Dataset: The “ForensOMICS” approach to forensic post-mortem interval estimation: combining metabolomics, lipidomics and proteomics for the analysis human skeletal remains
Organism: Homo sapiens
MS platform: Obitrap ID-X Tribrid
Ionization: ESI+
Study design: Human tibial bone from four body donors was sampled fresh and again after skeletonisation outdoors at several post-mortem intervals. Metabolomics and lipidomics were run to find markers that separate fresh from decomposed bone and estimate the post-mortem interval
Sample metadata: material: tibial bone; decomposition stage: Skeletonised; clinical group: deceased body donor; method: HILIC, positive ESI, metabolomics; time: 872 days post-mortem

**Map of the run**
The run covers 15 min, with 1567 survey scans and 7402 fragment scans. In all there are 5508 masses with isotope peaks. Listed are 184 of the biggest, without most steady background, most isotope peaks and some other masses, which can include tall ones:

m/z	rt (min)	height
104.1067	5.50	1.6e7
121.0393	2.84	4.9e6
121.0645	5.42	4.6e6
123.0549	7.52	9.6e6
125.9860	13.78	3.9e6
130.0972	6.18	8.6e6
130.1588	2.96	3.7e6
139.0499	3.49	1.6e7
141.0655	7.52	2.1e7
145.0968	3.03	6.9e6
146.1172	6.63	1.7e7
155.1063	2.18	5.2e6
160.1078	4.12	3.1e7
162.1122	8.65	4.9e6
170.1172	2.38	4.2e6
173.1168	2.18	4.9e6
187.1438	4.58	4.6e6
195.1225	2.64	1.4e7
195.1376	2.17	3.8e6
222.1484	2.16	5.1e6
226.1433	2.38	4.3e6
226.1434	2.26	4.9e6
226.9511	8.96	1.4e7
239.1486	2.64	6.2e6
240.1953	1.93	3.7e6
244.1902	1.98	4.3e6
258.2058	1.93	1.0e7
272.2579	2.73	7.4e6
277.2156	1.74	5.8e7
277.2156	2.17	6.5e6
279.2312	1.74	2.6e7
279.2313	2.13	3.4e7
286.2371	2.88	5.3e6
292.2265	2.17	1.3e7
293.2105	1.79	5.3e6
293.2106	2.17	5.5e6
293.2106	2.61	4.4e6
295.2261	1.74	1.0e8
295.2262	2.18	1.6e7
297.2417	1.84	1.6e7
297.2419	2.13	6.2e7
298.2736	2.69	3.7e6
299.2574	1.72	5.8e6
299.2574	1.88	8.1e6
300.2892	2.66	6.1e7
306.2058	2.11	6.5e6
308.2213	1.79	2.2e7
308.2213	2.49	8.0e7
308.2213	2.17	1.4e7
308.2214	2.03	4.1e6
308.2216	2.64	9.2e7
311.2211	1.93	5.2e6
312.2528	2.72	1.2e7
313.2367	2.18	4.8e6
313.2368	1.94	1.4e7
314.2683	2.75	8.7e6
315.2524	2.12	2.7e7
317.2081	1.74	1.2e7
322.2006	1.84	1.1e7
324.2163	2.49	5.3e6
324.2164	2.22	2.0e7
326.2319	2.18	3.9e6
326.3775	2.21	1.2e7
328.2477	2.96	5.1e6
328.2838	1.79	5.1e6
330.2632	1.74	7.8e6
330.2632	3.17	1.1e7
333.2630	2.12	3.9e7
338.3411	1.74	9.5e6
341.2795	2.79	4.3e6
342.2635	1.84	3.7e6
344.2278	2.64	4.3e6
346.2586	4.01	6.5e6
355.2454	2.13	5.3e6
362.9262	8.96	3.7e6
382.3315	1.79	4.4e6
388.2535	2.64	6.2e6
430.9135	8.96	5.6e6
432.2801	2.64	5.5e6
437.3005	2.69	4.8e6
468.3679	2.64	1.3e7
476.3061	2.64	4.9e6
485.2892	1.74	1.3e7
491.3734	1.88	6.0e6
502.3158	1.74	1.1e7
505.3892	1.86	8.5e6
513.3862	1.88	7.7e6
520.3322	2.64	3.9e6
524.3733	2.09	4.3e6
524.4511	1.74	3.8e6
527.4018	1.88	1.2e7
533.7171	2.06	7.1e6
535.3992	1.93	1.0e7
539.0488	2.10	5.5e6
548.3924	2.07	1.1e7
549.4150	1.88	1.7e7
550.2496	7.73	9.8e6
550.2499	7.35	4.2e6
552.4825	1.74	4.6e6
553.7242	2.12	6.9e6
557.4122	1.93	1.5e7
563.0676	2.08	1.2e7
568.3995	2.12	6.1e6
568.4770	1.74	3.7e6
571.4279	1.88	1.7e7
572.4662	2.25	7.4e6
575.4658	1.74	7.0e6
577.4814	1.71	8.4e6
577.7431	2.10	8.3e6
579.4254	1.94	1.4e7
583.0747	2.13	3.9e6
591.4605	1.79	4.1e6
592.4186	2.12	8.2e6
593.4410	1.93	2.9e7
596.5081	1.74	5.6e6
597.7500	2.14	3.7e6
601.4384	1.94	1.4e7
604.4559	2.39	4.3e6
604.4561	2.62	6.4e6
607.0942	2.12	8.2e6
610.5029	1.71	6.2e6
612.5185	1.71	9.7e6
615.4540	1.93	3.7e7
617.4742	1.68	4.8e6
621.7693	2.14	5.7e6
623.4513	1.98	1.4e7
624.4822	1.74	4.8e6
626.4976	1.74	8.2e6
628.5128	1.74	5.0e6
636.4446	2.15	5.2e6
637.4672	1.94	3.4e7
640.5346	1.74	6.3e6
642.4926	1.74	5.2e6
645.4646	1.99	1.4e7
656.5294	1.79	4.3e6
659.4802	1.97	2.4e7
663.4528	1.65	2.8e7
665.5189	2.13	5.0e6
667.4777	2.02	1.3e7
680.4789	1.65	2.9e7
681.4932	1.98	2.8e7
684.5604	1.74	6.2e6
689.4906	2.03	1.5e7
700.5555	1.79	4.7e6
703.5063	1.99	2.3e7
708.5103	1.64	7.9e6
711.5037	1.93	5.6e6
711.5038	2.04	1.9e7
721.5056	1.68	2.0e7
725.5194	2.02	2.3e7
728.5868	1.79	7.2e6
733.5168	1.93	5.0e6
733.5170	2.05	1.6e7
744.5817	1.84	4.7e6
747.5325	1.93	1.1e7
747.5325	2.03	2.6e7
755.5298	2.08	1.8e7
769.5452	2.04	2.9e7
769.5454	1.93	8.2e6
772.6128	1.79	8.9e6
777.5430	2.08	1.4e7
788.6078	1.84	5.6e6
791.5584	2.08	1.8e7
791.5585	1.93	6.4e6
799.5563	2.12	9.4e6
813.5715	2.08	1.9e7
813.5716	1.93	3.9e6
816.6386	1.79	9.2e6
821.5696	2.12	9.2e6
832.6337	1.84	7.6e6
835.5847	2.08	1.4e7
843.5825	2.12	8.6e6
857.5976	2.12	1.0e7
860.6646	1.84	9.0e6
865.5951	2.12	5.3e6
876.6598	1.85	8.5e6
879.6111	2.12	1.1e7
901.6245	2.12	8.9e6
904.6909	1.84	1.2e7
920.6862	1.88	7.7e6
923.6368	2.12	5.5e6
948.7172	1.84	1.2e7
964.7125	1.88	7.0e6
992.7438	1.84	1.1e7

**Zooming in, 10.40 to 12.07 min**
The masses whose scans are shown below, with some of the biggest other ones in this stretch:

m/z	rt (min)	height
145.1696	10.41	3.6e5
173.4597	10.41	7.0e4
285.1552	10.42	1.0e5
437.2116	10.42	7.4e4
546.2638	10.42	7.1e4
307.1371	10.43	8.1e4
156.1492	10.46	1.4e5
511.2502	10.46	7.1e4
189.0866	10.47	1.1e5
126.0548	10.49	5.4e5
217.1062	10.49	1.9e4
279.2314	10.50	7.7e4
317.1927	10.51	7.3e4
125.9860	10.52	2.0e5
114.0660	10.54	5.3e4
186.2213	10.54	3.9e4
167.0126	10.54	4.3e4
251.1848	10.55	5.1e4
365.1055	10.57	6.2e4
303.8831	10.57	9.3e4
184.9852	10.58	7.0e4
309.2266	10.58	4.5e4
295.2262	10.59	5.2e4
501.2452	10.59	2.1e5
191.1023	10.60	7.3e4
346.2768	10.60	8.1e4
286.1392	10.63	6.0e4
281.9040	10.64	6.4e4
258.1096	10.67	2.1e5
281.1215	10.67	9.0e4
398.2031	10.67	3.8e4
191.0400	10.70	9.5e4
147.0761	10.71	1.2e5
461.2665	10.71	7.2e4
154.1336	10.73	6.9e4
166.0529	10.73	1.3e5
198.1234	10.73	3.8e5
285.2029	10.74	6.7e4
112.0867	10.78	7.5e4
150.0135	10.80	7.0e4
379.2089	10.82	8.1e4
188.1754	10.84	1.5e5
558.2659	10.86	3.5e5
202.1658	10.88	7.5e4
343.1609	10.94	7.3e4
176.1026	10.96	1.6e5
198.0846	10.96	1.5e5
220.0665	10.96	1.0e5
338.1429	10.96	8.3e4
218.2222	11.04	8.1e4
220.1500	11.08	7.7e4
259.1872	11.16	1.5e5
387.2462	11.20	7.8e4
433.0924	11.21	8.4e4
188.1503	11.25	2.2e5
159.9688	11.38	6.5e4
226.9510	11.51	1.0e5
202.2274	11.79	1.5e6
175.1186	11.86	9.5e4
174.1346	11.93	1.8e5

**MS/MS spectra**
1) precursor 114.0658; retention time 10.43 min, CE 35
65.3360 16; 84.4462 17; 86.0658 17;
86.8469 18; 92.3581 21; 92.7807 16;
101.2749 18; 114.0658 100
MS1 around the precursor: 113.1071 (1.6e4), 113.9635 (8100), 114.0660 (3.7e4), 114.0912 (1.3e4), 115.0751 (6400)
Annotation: Ion formula probably C4H8N3O+. This scan alone may not settle the call.

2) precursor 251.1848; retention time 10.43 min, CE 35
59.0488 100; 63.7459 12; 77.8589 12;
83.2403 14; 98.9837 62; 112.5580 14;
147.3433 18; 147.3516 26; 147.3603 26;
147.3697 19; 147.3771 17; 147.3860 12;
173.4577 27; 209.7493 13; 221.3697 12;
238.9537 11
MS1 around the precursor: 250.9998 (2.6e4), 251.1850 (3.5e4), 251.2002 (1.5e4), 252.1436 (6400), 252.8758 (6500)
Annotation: Ion formula probably C12H27O5+. Some main peaks are unassigned, so the spectrum may be mixed. The spectrum may be mixed.

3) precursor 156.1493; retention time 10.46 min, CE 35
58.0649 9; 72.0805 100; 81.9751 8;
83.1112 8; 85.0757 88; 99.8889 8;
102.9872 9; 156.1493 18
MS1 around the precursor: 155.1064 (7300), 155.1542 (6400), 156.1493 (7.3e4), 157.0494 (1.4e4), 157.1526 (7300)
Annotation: Ion C8H18N3+, likely [M+H]+ of C8H17N3; structure open.
Assigned peaks: 58.0649 C3H8N+ (loss of C5H10N2) | 72.0805 C4H10N+ (loss of C4H8N2) | 85.0757 C4H9N2+ (loss of C4H9N) | 156.1493 C8H18N3+ (precursor)

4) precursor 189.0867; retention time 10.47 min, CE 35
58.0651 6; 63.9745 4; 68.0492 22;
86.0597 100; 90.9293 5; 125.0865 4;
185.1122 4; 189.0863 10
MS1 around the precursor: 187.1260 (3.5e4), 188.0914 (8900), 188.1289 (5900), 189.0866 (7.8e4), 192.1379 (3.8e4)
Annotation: Ion C7H13N2O4+, likely [M+H]+ of C7H12N2O4; structure open. Class: Carboxylic acids and derivatives.
Assigned peaks: 58.0651 C3H8N+ | 68.0492 C4H6N+ | 86.0597 C4H8NO+ | 189.0863 C7H13N2O4+ (precursor)
Structure candidates for C7H12N2O4 [M+H]+, most likely first: O=C(O)CNC(=O)C1CC(O)CN1 0.46 | something else 0.54

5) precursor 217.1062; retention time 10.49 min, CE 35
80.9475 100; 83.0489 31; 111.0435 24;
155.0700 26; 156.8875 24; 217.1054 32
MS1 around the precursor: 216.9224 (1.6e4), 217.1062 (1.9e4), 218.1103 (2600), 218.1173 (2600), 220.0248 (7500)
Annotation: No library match. No formula scored well.

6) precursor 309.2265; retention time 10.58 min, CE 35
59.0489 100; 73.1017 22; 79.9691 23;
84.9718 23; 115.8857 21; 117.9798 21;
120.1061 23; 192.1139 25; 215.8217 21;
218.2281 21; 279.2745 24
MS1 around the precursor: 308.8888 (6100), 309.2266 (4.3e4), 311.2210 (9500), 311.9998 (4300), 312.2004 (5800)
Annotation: Ion formula probably C15H33O6+. This scan alone may not settle the call. Some main peaks are unassigned, so the spectrum may be mixed.

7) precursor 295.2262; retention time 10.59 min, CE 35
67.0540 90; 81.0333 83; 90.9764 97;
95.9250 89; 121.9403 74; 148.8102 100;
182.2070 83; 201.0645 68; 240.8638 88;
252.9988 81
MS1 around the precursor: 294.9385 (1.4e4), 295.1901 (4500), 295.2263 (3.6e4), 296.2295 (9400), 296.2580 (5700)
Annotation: Ion formula probably C18H31O3+. Some main peaks are unassigned, so the spectrum may be mixed.

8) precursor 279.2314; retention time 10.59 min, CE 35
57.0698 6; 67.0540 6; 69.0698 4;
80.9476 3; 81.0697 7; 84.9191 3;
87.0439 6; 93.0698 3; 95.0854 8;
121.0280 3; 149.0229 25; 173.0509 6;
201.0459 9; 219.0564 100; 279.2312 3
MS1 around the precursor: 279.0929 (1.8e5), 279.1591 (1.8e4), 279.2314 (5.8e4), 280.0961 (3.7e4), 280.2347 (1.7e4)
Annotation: Composition C18H31O2+; not identified further. This ion alone may not settle the call. The spectrum may be mixed.

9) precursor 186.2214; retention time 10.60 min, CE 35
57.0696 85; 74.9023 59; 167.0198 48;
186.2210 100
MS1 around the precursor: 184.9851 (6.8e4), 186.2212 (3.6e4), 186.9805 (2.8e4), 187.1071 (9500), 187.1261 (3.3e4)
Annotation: Composition C12H28N+; not identified further.

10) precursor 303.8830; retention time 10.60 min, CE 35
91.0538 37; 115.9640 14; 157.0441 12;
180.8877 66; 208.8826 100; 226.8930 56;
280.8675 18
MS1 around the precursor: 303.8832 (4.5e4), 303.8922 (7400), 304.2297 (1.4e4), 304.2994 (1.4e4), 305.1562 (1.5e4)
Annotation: Likely inorganic or metal-containing ion.

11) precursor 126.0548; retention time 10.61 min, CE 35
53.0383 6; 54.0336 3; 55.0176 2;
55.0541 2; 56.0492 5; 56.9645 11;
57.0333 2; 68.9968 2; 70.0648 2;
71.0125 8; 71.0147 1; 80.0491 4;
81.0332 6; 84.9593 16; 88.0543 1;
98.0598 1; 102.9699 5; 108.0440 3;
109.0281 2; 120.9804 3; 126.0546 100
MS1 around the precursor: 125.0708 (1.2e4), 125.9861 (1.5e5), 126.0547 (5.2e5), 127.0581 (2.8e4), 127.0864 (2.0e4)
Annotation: Ion C6H8NO2+, likely [M+H]+ of C6H7NO2; structure open.
Assigned peaks: 53.0383 C4H5+ (loss of C2H3NO2) | 54.0336 C3H4N+ (loss of C3H4O2) | 55.0176 C3H3O+ (loss of C3H5NO) | 55.0541 C4H7+ (loss of C2HNO2) | 56.0492 C3H6N+ (loss of C3H2O2) | 57.0333 C3H5O+ (loss of C3H3NO) | 68.9968 C3HO2+ (loss of C3H7N) | 70.0648 C4H8N+ (loss of C2O2) | 71.0125 C3H3O2+ (loss of C3H5N) | 80.0491 C5H6N+ (loss of CH2O2) | 81.0332 C5H5O+ (loss of CH3NO) | 98.0598 C5H8NO+ (loss of CO) | 108.0440 C6H6NO+ (loss of H2O) | 109.0281 C6H5O2+ (loss of NH3) | 126.0546 C6H8NO2+ (precursor)
Structure candidates for C6H7NO2 [M+H]+, most likely first: 7-methyl-4H-1,4-oxazepin-5-one, CC1=CC(=O)NC=CO1 0.09 | 2-methyl-4H-1,4-oxazepin-5-one, CC1=CNC(=O)C=CO1 0.06 | Cc1occc(=O)c1N (in silico) 0.04 | 2-methyl-1,4-oxazepin-6-ol, CC1=CN=CC(O)=CO1 0.03 | Cc1c(N)occc1=O (in silico) 0.03 | something else 0.75

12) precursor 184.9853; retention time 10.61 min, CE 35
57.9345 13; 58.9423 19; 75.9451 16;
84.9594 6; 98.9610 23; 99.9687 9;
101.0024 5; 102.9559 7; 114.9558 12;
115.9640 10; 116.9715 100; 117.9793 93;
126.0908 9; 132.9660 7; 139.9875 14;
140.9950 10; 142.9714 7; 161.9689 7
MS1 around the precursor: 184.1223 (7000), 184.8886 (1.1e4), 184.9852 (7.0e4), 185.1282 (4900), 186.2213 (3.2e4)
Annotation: Likely inorganic or metal-containing ion.

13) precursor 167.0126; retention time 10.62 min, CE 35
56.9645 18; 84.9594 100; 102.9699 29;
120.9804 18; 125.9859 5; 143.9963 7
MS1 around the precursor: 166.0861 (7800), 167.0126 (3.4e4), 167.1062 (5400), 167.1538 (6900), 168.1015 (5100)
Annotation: Likely calcium adduct ion: CaC5H7N2O2+.

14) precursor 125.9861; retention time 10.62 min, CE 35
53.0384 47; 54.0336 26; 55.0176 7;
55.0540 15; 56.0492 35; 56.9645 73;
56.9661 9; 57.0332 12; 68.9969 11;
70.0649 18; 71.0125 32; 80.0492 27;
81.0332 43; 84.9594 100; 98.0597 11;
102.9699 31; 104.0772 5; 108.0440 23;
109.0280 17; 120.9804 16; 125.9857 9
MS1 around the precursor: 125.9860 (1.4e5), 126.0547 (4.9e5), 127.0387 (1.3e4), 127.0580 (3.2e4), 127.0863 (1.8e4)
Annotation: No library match. No formula scored well. The spectrum may be mixed.

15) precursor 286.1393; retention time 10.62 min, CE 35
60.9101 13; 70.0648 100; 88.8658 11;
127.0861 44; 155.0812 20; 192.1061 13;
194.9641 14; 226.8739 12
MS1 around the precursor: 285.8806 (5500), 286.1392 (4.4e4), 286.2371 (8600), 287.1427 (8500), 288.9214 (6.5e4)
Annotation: Ion formula probably C12H20N3O5+. Class: Carboxylic acids and derivatives.
Assigned peaks: 70.0648 C4H8N+ | 127.0861 C6H11N2O+ | 155.0812 C7H11N2O2+
Structure candidates for C12H19N3O5 [M+H]+, most likely first: Glycyl-prolyl-hydroxyproline, NCC(=O)N1CCCC1C(=O)N1CC(O)CC1C(=O)O 0.20 | Gly-Pro-Hyp, NCC(=O)N1CCCC1C(=O)N1CCC(O)C1C(=O)O 0.12 | something else 0.68

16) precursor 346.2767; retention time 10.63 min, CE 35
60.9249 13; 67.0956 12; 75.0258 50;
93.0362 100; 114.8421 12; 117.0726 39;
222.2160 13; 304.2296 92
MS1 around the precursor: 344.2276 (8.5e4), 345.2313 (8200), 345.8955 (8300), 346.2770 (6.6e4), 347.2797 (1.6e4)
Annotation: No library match. Ranked ion formulas (unconfirmed): C19H40NO2S+, score 0.30. Losses from the precursor: C3H6 to 304.2296.

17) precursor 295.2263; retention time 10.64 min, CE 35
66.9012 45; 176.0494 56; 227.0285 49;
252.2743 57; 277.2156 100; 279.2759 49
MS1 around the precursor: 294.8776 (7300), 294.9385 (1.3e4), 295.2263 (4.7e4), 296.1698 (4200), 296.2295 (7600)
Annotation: Ion formula probably C18H31O3+. Some main peaks are unassigned, so the spectrum may be mixed.

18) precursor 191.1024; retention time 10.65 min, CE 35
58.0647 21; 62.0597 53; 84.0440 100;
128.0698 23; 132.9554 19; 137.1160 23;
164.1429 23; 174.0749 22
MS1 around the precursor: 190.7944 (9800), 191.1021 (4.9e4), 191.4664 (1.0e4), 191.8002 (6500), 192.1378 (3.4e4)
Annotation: Ion C7H15N2O4+, likely [M+H]+ of C7H14N2O4; structure open.
Assigned peaks: 58.0647 C3H8N+ | 62.0597 C2H8NO+ | 84.0440 C4H6NO+ | 128.0698 C6H10NO2+ (loss of CH5NO2) | 174.0749 C7H12NO4+ (loss of NH3)
Structure candidates for C7H14N2O4 [M+H]+, most likely first: n5-(2-hydroxyethyl)-l-glutamine, NC(CCC(=O)NCCO)C(=O)O 0.15 | 2-amino-5-(2-aminoethoxy)-5-oxopentanoic acid, NCCOC(=O)CCC(N)C(=O)O 0.09 | something else 0.76

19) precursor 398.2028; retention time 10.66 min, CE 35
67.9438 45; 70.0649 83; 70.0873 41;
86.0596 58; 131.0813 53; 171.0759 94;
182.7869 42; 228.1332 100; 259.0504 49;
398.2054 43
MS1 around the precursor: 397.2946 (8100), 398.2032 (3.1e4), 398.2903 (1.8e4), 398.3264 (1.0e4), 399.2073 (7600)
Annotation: Ion C17H28N5O6+, likely [M+H]+ of C17H27N5O6; structure open.
Assigned peaks: 70.0649 C4H8N+ | 86.0596 C4H8NO+ | 131.0813 C5H11N2O2+ | 171.0759 C7H11N2O3+ | 228.1332 C10H18N3O3+ | 398.2054 C17H28N5O6+ (precursor)

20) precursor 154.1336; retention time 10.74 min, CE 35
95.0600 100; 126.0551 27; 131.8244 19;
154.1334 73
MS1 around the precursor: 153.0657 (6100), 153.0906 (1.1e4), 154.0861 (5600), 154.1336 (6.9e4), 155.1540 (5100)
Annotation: Composition C8H16N3+; not identified further. Possibly formed in the source.
Assigned peaks: 95.0600 C5H7N2+ (loss of C3H9N) | 154.1334 C8H16N3+ (precursor)

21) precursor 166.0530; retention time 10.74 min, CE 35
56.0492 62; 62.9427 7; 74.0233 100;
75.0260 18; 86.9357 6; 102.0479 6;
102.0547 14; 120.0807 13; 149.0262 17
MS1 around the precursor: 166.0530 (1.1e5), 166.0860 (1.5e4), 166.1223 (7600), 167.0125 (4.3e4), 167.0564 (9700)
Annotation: Putatively Methionine sulfoxide (C5H11NO3S, [M+H]+): CS(=O)CCC(N)C(=O)O Stereochemistry is not determined.
Assigned peaks: 56.0492 C3H6N+ | 74.0233 C2H4NO2+ (loss of C3H8OS) | 102.0547 C4H8NO2+ (loss of CH4OS) | 149.0262 C5H9O3S+ (loss of NH3)

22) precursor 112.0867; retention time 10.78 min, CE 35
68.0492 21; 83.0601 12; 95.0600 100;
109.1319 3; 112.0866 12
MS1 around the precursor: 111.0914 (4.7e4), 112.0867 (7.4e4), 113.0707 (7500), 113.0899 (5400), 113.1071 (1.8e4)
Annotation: Histamine, NCCc1c[nH]cn1; C5H9N3, [M+H]+. No standard was run. Class: Organonitrogen compounds.
Assigned peaks: 68.0492 C4H6N+ (loss of CH4N2) | 83.0601 C4H7N2+ (loss of CH3N) | 95.0600 C5H7N2+ (loss of NH3) | 112.0866 C5H10N3+ (precursor)
Structure candidates for C5H9N3 [M+H]+, most likely first: Histamine, NCCc1c[nH]cn1 0.97 | something else 0.03

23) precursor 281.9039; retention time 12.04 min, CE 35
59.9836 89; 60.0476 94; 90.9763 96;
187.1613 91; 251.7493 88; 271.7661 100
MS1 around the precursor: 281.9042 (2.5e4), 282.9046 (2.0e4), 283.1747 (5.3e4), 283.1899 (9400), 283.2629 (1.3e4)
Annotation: Likely inorganic or metal-containing ion.

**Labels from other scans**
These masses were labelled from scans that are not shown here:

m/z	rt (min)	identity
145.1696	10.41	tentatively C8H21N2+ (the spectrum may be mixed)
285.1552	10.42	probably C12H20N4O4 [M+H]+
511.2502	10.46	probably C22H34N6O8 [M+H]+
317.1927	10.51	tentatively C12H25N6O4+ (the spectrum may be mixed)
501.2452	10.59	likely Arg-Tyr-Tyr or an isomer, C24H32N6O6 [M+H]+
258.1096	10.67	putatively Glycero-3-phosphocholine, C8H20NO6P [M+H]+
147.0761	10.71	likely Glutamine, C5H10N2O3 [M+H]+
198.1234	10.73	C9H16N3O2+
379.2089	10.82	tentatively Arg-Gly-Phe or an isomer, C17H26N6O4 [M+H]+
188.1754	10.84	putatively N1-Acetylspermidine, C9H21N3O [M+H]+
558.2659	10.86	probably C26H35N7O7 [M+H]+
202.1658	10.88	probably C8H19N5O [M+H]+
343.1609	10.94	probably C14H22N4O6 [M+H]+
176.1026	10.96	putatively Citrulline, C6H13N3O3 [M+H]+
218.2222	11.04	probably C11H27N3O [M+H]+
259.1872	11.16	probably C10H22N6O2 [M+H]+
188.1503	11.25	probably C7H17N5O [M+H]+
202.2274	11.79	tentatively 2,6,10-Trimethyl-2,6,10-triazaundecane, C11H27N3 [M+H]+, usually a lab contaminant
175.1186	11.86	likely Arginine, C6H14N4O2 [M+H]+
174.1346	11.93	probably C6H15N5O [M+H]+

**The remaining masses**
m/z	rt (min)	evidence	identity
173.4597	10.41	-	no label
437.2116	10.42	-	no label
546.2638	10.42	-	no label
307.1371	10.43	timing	probably [M+Na]+ of the molecule that gives 285.1552 (C12H20N4O4)
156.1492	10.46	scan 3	probably C8H17N3 [M+H]+
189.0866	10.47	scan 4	probably C7H12N2O4 [M+H]+
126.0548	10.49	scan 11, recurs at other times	probably C6H7NO2 [M+H]+ (perhaps background, or a peak's tail)
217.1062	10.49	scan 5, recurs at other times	no label (perhaps background, or a peak's tail)
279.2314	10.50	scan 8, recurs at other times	probably C18H31O2+ (the spectrum may be mixed) (perhaps background, or a peak's tail)
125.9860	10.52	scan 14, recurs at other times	no label (perhaps background, or a peak's tail)
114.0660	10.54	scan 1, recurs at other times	tentatively C4H8N3O+ (perhaps background, or a peak's tail)
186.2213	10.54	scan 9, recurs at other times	probably C12H28N+ (perhaps background, or a peak's tail)
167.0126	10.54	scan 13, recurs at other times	probably a calcium adduct ion (perhaps background, or a peak's tail)
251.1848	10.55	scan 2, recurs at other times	tentatively C12H27O5+ (the spectrum may be mixed) (perhaps background, or a peak's tail)
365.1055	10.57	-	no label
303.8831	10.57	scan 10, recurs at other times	probably an inorganic or metal-containing ion (perhaps background, or a peak's tail)
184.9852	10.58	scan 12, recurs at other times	probably an inorganic or metal-containing ion (perhaps background, or a peak's tail)
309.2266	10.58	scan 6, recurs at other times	tentatively C15H33O6+ (the spectrum may be mixed) (perhaps background, or a peak's tail)
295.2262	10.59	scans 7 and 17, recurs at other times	tentatively C18H31O3+ (the spectrum may be mixed) (perhaps background, or a peak's tail)
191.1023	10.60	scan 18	probably C7H14N2O4 [M+H]+
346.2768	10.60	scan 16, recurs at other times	no label (perhaps background, or a peak's tail)
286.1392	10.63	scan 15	tentatively C12H20N3O5+
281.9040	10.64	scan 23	probably an inorganic or metal-containing ion
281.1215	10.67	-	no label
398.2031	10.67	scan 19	probably C17H27N5O6 [M+H]+
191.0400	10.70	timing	probably [M+2Na-H]+ of the molecule that gives 147.0761 (likely Glutamine)
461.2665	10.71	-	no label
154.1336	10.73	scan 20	C8H16N3+
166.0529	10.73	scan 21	putatively Methionine sulfoxide, C5H11NO3S [M+H]+
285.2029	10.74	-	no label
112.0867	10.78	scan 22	Histamine, C5H9N3 [M+H]+
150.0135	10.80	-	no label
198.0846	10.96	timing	probably [M+Na]+ of the molecule that gives 176.1026 (putatively Citrulline)
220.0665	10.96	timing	probably [M+2Na-H]+ of the molecule that gives 176.1026 (putatively Citrulline)
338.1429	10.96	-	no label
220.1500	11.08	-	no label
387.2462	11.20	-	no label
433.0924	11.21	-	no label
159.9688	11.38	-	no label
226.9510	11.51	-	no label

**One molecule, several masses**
- At 10.42 min, 2 masses probably come from one molecule, C12H20N4O4: 285.1552 [M+H]+ and 307.1371 [M+Na]+.
- At 10.71 min, 2 masses probably come from one molecule, likely Glutamine (C5H10N2O3): 147.0761 [M+H]+ and 191.0400 [M+2Na-H]+.
- At 10.96 min, 3 masses probably come from one molecule, putatively Citrulline (C6H13N3O3): 176.1026 [M+H]+, 198.0846 [M+Na]+ and 220.0665 [M+2Na-H]+.